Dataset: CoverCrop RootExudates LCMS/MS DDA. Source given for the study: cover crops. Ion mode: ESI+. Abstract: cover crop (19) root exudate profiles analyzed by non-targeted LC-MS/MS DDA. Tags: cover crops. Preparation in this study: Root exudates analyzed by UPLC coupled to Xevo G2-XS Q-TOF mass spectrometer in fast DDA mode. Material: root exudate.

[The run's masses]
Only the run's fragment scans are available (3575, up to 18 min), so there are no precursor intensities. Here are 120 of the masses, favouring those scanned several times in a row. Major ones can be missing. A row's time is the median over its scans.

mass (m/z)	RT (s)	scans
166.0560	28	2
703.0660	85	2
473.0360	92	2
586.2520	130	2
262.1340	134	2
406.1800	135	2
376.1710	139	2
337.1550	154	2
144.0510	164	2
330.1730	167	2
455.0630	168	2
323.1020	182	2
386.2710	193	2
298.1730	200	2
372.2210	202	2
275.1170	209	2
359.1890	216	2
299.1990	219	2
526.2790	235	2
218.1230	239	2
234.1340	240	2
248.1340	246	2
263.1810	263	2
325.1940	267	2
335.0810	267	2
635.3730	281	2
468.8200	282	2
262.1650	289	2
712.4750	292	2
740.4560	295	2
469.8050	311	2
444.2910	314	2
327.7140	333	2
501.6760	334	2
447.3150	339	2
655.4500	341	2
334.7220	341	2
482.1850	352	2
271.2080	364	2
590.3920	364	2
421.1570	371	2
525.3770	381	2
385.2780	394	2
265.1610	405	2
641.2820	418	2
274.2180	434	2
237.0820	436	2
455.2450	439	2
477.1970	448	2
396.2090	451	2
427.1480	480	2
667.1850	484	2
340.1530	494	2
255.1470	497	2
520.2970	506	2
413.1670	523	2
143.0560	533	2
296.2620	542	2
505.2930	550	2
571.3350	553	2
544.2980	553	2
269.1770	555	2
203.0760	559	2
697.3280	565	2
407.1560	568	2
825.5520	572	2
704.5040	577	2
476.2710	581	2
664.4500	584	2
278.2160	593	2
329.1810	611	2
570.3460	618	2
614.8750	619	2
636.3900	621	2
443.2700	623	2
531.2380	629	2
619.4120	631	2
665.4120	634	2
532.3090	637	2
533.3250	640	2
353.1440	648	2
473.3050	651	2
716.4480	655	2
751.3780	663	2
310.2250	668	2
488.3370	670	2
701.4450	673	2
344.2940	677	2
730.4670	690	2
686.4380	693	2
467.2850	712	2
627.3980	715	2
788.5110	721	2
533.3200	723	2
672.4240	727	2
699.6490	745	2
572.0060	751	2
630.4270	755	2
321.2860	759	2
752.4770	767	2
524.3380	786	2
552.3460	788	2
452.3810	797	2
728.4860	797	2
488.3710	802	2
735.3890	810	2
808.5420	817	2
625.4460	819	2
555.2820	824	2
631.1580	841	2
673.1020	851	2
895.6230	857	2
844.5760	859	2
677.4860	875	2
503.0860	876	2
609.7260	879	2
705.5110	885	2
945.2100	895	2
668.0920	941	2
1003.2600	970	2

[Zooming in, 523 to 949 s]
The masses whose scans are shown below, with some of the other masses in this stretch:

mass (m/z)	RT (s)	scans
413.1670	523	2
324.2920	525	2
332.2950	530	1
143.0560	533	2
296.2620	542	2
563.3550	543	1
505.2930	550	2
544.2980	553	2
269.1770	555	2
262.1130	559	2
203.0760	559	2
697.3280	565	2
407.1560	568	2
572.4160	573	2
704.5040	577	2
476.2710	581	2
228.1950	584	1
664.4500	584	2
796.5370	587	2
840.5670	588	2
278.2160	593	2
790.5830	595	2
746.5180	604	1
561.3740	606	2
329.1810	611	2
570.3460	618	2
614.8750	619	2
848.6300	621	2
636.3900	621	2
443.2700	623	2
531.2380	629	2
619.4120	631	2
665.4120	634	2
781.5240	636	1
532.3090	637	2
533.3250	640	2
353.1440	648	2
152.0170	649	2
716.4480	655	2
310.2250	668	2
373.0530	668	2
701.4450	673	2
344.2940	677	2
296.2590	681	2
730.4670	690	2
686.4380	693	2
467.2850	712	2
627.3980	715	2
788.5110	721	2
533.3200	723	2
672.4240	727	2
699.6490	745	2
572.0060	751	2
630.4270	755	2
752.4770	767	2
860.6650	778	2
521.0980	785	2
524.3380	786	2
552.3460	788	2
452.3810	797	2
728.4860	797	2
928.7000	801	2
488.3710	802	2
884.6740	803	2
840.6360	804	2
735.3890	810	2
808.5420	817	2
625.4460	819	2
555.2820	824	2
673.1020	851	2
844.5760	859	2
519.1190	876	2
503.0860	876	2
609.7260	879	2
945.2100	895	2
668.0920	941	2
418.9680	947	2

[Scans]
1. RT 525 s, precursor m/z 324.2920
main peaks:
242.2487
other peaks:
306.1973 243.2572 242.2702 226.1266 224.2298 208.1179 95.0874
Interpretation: Tentative composition C20H38NO2+.
Fragment ions: 242.2487 C15H32NO+ (loss of C5H6O)

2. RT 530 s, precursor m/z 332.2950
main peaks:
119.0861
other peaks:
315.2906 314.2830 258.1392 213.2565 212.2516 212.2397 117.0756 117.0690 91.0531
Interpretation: Tentative composition C22H38NO+.
Fragment ions: 314.2830 C22H36N+ (loss of H2O); 213.2565 C15H33+; 119.0861 C9H11+; 117.0690 C9H9+; 91.0531 C7H7+

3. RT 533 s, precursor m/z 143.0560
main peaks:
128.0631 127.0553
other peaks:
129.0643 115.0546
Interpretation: Tentative composition C4H7N4O2+. Much of the strong signal is not assigned to this ion.

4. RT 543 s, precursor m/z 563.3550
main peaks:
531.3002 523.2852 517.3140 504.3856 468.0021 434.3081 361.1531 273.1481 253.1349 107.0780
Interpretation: Tentative composition C30H52NaO8+. Another ion of the same compound would help confirm this.

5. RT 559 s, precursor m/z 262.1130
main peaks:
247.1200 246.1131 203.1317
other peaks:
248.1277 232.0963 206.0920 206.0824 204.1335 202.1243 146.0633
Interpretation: Likely calcium adduct ion: CaC10H24NO2S+.

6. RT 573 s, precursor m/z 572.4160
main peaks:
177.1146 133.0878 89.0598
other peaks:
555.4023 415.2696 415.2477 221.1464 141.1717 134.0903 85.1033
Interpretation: Tentative composition C31H58NO8+.
Fragment ions: 415.2696 C22H39O7+

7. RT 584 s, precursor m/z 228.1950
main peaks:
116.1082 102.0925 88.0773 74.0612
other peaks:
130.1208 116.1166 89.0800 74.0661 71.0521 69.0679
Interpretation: Tentative composition C13H26NO2+. A better scan would help confirm this.

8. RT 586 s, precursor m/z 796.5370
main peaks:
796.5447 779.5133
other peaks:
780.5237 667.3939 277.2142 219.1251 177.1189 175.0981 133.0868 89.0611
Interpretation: Likely formula C40H74O14 ([M+NH4]+, ion C40H78NO14+).
Fragment ions: 796.5447 C40H78NO14+ precursor; 779.5133 C40H75O14+ (loss of NH3); 667.3939 C32H59O14+; 277.2142 C18H29O2+; 175.0981 C8H15O4+; 133.0868 C6H13O3+; 89.0611 C4H9O2+
Ranked candidates for C40H74O14 [M+NH4]+: 0.47 Triton X-100.13, CC(C)(C)CC(C)(C)c1ccc(OCCOCCOCCOCCOCCOCCOCCOCCOCCOCCOCCOCCOCCO)cc1; 0.13 CCCCCCCCc1ccc(OCCOCCOCCOCCOCCOCCOCCOCCOCCOCCOCCOCCOCCO)cc1; 0.40 something else

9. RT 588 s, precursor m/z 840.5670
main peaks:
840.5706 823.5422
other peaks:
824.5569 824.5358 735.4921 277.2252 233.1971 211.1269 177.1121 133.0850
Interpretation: Tentative composition C42H82NO15+. A better scan would help confirm this.
Fragment ions: 840.5706 C42H82NO15+ precursor; 824.5358 C41H78NO15+ (loss of CH4); 823.5422 C42H79O15+ (loss of NH3); 735.4921 C38H71O13+; 177.1121 C8H17O4+; 133.0850 C6H13O3+

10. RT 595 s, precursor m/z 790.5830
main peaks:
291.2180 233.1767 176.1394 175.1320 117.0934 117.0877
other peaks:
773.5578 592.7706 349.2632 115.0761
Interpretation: Tentatively CC(O)COC(C)COC(C)COC(C)COC(C)COC(C)COC(C)COC(C)COC(C)COC(C)COC(C)COC(C)COC(C)CO (C39H80O14, [M+NH4]+).
Fragment ions: 773.5578 C39H81O14+ (loss of NH3); 291.2180 C15H31O5+; 233.1767 C12H25O4+; 175.1320 C9H19O3+; 115.0761 C6H11O2+
Ranked candidates for C39H80O14 [M+NH4]+: 0.58 CC(O)COC(C)COC(C)COC(C)COC(C)COC(C)COC(C)COC(C)COC(C)COC(C)COC(C)COC(C)COC(C)CO; 0.42 something else

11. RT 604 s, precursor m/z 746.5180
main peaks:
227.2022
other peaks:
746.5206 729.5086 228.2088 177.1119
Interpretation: [M+NH4]+ of C36H72O14; a weak lead is CCCCCCCCCCCC(=O)OCCOCCOCCOCCOCCOCCOCCOCCOCCOCCOCCOCCO or something close to it. Likely class: Fatty Acyls.
Fragment ions: 746.5206 C36H76NO14+ precursor; 227.2022 C14H27O2+; 177.1119 C8H17O4+

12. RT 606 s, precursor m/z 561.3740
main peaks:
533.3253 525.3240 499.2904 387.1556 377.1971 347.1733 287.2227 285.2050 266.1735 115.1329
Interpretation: Tentative composition C31H54NaO7+. Another ion of the same compound would help confirm this.

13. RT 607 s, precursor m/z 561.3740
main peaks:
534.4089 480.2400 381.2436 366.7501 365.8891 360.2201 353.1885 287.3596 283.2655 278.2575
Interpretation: Tentative composition C31H54NaO7+. Another ion of the same compound would help confirm this.

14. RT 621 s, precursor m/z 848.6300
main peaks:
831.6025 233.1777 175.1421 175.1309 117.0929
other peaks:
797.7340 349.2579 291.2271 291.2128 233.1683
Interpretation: Tentative composition C42H90NO15+.

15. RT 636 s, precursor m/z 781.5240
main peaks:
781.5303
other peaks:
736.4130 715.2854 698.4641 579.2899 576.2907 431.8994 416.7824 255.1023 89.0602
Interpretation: Tentative composition C38H78NaO14+. Another ion of the same compound would help confirm this.

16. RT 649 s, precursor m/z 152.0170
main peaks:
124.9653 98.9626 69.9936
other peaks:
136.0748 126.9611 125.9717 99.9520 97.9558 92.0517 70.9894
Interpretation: Likely inorganic or metal-containing ion.

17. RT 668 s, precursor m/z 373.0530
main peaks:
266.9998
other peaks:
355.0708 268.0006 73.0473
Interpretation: Likely siloxane background ion.

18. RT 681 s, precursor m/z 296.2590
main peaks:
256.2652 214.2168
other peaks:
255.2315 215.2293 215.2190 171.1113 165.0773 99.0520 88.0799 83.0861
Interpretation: Tentative composition C18H34NO2+.
Fragment ions: 255.2315 C16H31O2+ (loss of C2H3N); 214.2168 C13H28NO+ (loss of C5H6O); 83.0861 C6H11+

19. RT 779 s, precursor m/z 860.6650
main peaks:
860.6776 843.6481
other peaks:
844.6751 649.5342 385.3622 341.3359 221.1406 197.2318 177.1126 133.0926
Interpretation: Tentative composition C44H94NO14+. A better scan would help confirm this.

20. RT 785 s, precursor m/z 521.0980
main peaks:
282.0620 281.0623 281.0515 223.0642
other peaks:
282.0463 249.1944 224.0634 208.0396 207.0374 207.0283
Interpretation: Likely siloxane background ion. A better scan would help confirm this.

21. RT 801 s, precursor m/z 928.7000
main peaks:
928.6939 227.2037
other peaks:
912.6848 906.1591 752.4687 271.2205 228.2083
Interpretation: Tentative composition C48H98NO15+.

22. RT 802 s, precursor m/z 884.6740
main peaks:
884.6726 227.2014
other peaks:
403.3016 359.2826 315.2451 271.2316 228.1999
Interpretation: Likely CCCCCCCCCCCC(=O)OCCOCCOCCOCCOCCOCCOCCOCCOCCOCCOCCOC(=O)CCCCCCCCCCC or a close isomer (C46H90O14, [M+NH4]+). A better scan would help confirm this.
Fragment ions: 884.6726 C46H94NO14+ precursor; 227.2014 C14H27O2+

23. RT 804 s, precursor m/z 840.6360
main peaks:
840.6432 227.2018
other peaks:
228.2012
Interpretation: Likely CCCCCCCCCCCC(=O)OCCOCCOCCOCCOCCOCCOCCOCCOCCOCCOC(=O)CCCCCCCCCCC or a close isomer (C44H86O13, [M+NH4]+).
Fragment ions: 840.6432 C44H90NO13+ precursor; 227.2018 C14H27O2+

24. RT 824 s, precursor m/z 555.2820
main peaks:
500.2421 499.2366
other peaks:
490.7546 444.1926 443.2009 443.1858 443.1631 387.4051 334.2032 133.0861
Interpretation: Tentative composition C29H39N4O7+. The call may need more than this one scan.

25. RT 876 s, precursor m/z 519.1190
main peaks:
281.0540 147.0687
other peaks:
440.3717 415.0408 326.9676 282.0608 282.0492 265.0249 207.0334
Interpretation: Likely siloxane background ion.

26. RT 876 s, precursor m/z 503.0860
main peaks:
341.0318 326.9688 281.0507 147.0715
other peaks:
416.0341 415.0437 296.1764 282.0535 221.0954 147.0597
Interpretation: Likely siloxane background ion. A better scan would help confirm this.

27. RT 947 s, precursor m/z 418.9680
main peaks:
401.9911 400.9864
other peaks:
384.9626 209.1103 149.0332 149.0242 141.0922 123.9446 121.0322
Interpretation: Likely inorganic or metal-containing ion. A better scan would help confirm this.

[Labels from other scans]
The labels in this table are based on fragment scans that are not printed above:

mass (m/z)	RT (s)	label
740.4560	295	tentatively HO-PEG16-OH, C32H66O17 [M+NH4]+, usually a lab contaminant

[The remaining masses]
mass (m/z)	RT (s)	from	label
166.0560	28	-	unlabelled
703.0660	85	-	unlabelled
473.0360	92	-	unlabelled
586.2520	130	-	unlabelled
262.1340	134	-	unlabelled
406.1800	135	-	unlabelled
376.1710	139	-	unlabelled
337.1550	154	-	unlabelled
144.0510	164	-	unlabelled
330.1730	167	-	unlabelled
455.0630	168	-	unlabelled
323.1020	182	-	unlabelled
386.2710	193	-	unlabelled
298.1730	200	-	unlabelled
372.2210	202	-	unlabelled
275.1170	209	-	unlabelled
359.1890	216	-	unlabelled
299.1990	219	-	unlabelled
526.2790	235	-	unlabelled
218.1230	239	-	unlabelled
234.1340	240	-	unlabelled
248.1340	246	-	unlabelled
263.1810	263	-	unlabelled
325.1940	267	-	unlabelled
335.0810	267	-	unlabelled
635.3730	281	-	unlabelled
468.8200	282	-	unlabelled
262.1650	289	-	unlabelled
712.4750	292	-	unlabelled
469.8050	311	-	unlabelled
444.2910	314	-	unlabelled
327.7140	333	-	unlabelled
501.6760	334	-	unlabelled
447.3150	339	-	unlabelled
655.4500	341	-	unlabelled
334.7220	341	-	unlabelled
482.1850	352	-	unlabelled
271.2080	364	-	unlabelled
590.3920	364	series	probably a PEG-type polymer or detergent, one of a series with steps of C2H4O
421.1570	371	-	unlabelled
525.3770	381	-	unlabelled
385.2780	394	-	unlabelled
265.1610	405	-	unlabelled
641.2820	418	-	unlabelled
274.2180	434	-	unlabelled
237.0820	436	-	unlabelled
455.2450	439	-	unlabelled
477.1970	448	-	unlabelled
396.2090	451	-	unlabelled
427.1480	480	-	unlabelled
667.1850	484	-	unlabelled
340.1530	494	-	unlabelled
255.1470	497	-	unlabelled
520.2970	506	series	probably a PEG-type polymer or detergent, one of a series with steps of C2H4O
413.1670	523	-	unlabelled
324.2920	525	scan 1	tentatively C20H38NO2+
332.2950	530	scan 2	tentatively C22H38NO+
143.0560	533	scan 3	tentatively C4H7N4O2+ (the spectrum may be mixed)
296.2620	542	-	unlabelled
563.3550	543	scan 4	tentatively C30H52NaO8+
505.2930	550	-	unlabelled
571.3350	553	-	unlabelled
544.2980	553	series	probably a PEG-type polymer or detergent, one of a series with steps of C2H4O
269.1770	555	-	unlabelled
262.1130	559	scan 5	probably a calcium adduct ion
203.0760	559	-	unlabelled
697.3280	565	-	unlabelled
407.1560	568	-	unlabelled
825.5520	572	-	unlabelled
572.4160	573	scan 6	tentatively C31H58NO8+
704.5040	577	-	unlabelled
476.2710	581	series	probably a PEG-type polymer or detergent, one of a series with steps of C2H4O
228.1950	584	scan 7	tentatively C13H26NO2+
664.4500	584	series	probably a PEG-type polymer or detergent, one of a series with steps of C2H4O
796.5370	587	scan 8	probably C40H74O14 [M+NH4]+, in a PEG-type series, so probably a contaminant
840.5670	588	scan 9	tentatively C42H82NO15+, in a PEG-type series, so probably a contaminant
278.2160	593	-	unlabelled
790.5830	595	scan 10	tentatively CC(O)COC(C)COC(C)COC(C)COC(C)COC(C)COC(C)COC(C)COC(C)COC(C)COC(C)COC(C)COC(C)CO, C39H80O14 [M+NH4]+, usually a lab contaminant
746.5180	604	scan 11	tentatively CCCCCCCCCCCC(=O)OCCOCCOCCOCCOCCOCCOCCOCCOCCOCCOCCOCCO or an isomer, C36H72O14 [M+NH4]+, usually a lab contaminant
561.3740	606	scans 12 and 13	tentatively C31H54NaO7+
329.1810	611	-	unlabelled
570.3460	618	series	probably a PEG-type polymer or detergent, one of a series with steps of C2H4O
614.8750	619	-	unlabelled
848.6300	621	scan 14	tentatively C42H90NO15+
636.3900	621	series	probably a PEG-type polymer or detergent, one of a series with steps of C2H4O
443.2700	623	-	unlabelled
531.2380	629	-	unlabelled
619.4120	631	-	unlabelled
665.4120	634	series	probably a PEG-type polymer or detergent, one of a series with steps of C2H4O
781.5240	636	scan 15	tentatively C38H78NaO14+
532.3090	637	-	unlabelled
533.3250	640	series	probably a PEG-type polymer or detergent, one of a series with steps of C2H4O
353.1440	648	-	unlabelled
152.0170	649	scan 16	probably an inorganic or metal-containing ion
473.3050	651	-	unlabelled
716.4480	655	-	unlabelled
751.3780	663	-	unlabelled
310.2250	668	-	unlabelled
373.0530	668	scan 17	probably a siloxane background ion
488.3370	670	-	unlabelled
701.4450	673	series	probably a PEG-type polymer or detergent, one of a series with steps of C2H4O
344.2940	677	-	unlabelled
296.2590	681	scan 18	tentatively C18H34NO2+
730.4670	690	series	probably a PEG-type polymer or detergent, one of a series with steps of C2H4O
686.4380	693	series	probably a PEG-type polymer or detergent, one of a series with steps of C2H4O
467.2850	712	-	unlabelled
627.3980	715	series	probably a PEG-type polymer or detergent, one of a series with steps of C2H4O
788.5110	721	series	probably a PEG-type polymer or detergent, one of a series with steps of C2H4O
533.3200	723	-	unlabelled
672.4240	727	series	probably a PEG-type polymer or detergent, one of a series with steps of C2H4O
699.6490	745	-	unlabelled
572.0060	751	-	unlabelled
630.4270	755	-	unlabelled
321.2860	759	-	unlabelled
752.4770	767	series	probably a PEG-type polymer or detergent, one of a series with steps of C2H4O
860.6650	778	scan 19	tentatively C44H94NO14+
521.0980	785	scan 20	probably a siloxane background ion
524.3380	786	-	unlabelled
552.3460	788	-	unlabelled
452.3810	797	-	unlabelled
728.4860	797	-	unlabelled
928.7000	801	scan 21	tentatively C48H98NO15+
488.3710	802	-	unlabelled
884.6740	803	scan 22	likely CCCCCCCCCCCC(=O)OCCOCCOCCOCCOCCOCCOCCOCCOCCOCCOCCOC(=O)CCCCCCCCCCC or an isomer, C46H90O14 [M+NH4]+, usually a lab contaminant
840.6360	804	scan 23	likely CCCCCCCCCCCC(=O)OCCOCCOCCOCCOCCOCCOCCOCCOCCOCCOC(=O)CCCCCCCCCCC or an isomer, C44H86O13 [M+NH4]+, usually a lab contaminant
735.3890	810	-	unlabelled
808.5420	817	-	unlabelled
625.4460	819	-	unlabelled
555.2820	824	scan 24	tentatively C29H39N4O7+
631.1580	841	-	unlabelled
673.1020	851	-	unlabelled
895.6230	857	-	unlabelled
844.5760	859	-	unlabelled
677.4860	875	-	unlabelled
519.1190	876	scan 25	probably a siloxane background ion
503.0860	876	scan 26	probably a siloxane background ion
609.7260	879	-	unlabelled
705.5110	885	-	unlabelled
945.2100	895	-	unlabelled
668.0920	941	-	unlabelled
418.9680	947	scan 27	probably an inorganic or metal-containing ion
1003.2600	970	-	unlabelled